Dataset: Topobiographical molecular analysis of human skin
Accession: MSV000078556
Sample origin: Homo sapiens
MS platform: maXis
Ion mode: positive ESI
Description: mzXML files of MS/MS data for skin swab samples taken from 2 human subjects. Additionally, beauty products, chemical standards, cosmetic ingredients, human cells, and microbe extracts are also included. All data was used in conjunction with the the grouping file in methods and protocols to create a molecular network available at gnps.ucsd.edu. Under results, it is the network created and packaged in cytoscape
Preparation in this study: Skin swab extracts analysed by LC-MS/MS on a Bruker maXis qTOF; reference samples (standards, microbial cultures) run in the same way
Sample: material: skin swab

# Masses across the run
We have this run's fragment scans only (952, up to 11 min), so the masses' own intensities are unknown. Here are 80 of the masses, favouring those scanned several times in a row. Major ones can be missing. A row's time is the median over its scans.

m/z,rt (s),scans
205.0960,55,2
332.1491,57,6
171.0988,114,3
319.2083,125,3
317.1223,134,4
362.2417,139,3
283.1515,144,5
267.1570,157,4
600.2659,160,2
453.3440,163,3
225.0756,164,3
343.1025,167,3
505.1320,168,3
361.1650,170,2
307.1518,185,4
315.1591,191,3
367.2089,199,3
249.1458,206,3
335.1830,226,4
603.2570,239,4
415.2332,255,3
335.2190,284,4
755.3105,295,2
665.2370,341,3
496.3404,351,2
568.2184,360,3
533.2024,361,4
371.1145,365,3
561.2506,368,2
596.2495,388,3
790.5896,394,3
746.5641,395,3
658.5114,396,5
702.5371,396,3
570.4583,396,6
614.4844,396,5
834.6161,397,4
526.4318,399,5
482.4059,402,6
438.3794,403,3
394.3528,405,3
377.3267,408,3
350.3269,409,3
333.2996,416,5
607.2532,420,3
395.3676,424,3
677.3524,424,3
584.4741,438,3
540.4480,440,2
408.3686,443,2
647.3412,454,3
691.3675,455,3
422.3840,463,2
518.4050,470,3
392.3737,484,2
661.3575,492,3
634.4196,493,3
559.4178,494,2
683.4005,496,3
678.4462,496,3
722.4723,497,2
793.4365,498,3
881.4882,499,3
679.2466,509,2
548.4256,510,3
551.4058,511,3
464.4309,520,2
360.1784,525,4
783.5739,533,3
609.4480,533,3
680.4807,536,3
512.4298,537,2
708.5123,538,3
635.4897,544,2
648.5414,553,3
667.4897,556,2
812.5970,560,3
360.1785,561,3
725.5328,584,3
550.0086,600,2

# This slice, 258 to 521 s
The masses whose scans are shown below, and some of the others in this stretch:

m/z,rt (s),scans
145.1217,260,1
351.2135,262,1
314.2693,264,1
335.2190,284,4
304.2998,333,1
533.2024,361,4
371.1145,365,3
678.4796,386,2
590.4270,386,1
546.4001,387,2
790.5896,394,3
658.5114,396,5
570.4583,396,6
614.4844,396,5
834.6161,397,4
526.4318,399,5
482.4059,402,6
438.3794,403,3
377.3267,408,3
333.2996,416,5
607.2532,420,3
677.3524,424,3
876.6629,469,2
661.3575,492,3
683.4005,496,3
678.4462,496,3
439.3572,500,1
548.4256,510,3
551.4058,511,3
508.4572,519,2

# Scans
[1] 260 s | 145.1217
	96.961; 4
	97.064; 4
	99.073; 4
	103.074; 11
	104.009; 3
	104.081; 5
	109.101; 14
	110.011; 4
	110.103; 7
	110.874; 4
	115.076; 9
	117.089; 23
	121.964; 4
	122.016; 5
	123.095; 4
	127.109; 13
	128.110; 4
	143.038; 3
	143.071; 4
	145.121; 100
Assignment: Likely formula C8H16O2 ([M+H]+, ion C8H17O2+). (p = 0.76).
Structure candidates for C8H16O2 [M+H]+, most likely first:
- ethyl hexanoate, CCCCCC(=O)OCC: 21%
- Manzanate, CCCC(C)C(=O)OCC: 6%
- 3-pentyldioxolane, CCCCCC1CCOO1: 6%
- something else: 67%
Peaks:
- 145.121 = C8H17O2+ (precursor)
- 127.109 = C8H15O+ (H2O lost)
- 117.089 = C6H13O2+ (C2H4 lost)
- 115.076 = C6H11O2+ (C2H6 lost)
- 109.101 = C8H13+ (2 H2O lost)
- 103.074 = C5H11O2+ (C3H6 lost)
- 97.064 = C6H9O+

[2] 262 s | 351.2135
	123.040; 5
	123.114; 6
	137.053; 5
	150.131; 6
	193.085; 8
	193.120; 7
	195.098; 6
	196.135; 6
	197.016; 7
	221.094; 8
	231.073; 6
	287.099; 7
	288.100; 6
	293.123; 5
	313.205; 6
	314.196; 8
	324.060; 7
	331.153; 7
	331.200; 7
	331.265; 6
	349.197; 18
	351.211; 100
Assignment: Ion formula probably C18H32NaO5+. Another ion of the same compound would help confirm this.

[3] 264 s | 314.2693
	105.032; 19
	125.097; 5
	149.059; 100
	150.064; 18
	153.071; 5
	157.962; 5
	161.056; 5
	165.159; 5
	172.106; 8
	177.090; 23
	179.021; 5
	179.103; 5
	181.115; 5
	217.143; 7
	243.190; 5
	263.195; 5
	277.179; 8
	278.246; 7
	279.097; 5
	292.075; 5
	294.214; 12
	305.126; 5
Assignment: Ion formula probably C18H36NO3+.

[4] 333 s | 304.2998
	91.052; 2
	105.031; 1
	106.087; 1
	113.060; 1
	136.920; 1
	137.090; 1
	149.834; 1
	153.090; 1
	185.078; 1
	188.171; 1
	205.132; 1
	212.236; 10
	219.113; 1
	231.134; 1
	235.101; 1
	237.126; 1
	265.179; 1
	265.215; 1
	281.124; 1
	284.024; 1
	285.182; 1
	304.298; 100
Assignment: Composition C21H38N+; not identified further. (p = 0.98). Likely class: Benzene and substituted derivatives.
Peaks:
- 304.298 = C21H38N+ (precursor)
- 212.236 = C14H30N+ (C7H8 lost)
- 91.052 = C7H7+

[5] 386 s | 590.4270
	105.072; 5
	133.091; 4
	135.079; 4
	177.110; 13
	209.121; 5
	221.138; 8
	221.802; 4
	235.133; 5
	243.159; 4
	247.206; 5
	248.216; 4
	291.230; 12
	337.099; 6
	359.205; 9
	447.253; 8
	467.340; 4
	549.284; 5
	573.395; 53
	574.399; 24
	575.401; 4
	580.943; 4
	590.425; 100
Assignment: Likely formula C31H56O9 ([M+NH4]+, ion C31H60NO9+). This scan alone may not settle the call. (p = 0.89).
Structure candidates for C31H56O9 [M+NH4]+, most likely first:
- CCCCCCCCCc1ccc(OCCOCCOCCOCCOCCOCCOCCOCCO)cc1: 42%
- CCCCCCC(C)(C)c1ccc(OCCOCCOCCOCCOCCOCCOCCOCCO)cc1: 3%
- something else: 55%
Peaks:
- 590.425 = C31H60NO9+ (precursor)
- 573.395 = C31H57O9+ (NH3 lost)
- 447.253 = C22H39O9+
- 359.205 = C18H31O7+
- 291.230 = C19H31O2+
- 247.206 = C17H27O+
- 243.159 = C13H23O4+
- 235.133 = C14H19O3+
- 135.079 = C9H11O+

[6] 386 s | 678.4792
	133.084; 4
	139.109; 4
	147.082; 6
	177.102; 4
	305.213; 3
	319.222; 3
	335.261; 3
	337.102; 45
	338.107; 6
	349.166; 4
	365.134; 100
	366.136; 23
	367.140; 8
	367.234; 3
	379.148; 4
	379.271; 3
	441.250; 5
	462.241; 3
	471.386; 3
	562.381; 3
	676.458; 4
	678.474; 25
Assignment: Ion formula probably C35H68NO11+. This scan alone may not settle the call.

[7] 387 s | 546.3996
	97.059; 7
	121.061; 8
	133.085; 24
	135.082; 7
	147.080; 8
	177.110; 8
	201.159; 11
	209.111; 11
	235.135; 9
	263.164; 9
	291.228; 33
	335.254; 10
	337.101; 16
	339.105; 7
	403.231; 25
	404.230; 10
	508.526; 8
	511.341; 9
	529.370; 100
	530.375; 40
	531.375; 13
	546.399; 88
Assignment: Likely formula C29H52O8 ([M+NH4]+, ion C29H56NO8+). This scan alone may not settle the call. (p = 0.81).
Structure candidates for C29H52O8 [M+NH4]+, most likely first:
- CCCCCCC(C)(C)c1ccc(OCCOCCOCCOCCOCCOCCOCCO)cc1: 6%
- CCCCCCCCCc1ccc(OCCOCCOCCOCCOCCOCCOCCO)cc1: 4%
- something else: 90%
Peaks:
- 546.399 = C29H56NO8+ (precursor)
- 529.370 = C29H53O8+ (NH3 lost)
- 404.230 = C19H34NO8+
- 403.231 = C20H35O8+
- 291.228 = C19H31O2+
- 263.164 = C16H23O3+
- 147.080 = C10H11O+

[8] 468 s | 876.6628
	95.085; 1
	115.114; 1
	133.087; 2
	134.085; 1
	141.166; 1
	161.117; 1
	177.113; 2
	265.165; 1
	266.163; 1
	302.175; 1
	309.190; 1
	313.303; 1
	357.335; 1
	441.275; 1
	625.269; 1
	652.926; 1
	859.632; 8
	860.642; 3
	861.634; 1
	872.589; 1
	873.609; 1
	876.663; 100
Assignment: Composition C44H94NO15+; not identified further. (p = 0.96). Likely class: Organooxygen compounds.
Peaks:
- 876.663 = C44H94NO15+ (precursor)
- 859.632 = C44H91O15+ (NH3 lost)
- 441.275 = C31H37O2+
- 357.335 = C22H45O3+
- 309.190 = C14H29O7+
- 302.175 = C18H24NO3+
- 265.165 = C12H25O6+
- 161.117 = C8H17O3+
- 133.087 = C6H13O3+
- 95.085 = C7H11+

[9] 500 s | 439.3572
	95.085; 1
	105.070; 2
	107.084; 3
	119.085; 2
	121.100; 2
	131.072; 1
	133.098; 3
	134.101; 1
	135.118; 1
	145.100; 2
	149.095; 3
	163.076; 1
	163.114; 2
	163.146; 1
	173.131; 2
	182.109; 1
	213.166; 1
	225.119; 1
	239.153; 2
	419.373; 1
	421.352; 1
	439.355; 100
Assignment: Composition C30H47O2+; not identified further. (p = 0.91).
Peaks:
- 439.355 = C30H47O2+ (precursor)
- 173.131 = C13H17+
- 163.146 = C12H19+
- 163.076 = C10H11O2+
- 149.095 = C10H13O+
- 145.100 = C11H13+
- 135.118 = C10H15+
- 121.100 = C9H13+
- 119.085 = C9H11+
- 107.084 = C8H11+
- 105.070 = C8H9+
- 95.085 = C7H11+

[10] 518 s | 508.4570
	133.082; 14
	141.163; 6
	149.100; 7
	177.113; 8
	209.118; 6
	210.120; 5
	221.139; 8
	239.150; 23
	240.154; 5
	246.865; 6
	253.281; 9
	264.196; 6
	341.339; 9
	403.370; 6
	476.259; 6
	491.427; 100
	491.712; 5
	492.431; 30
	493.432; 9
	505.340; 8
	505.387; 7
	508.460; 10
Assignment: Likely formula C28H58O6 ([M+NH4]+, ion C28H62NO6+). (p = 0.93).
Structure candidates for C28H58O6 [M+NH4]+, most likely first:
- 2-[2-[2-[2-(2-octadecoxyethoxy)ethoxy]ethoxy]ethoxy]ethanol, CCCCCCCCCCCCCCCCCCOCCOCCOCCOCCOCCO: 44%
- something else: 56%
Peaks:
- 508.460 = C28H62NO6+ (precursor)
- 491.427 = C28H59O6+ (NH3 lost)
- 141.163 = C10H21+

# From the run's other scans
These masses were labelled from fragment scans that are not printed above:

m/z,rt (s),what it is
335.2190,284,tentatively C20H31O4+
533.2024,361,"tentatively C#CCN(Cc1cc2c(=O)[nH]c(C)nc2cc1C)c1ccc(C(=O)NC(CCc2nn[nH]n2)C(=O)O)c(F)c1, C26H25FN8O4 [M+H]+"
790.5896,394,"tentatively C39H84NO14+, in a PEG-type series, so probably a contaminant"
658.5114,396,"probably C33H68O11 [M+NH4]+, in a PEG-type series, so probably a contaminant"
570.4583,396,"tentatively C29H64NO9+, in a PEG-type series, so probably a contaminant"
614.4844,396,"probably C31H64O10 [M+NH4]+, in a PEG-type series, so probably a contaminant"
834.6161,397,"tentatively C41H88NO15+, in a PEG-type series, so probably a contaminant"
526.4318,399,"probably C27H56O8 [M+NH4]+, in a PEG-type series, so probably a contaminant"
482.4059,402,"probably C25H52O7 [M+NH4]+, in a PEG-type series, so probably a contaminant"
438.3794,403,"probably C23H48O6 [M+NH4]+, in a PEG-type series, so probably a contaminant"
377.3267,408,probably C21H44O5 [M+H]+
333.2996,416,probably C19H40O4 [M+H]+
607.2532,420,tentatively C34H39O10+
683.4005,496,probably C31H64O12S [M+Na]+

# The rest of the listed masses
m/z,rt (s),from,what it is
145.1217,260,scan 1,probably C8H16O2 [M+H]+
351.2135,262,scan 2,tentatively C18H32NaO5+
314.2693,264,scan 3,tentatively C18H36NO3+
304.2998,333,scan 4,C21H38N+
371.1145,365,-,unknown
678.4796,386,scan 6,"tentatively C35H68NO11+, in a PEG-type series, so probably a contaminant"
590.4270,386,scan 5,"probably C31H56O9 [M+NH4]+, in a PEG-type series, so probably a contaminant"
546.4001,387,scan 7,"probably C29H52O8 [M+NH4]+, in a PEG-type series, so probably a contaminant"
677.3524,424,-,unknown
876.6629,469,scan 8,C44H94NO15+
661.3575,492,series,"probably a PEG-type polymer or detergent, in a series with steps of C2H4O"
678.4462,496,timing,probably [M+NH4]+ of the molecule that gives 683.4005 (C31H64O12S)
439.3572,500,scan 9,C30H47O2+
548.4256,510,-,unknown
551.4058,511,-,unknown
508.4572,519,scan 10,probably C28H58O6 [M+NH4]+

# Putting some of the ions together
- At 496 s, 2 masses probably come from one molecule, C31H64O12S: 683.4005 [M+Na]+ and 678.4462 [M+NH4]+.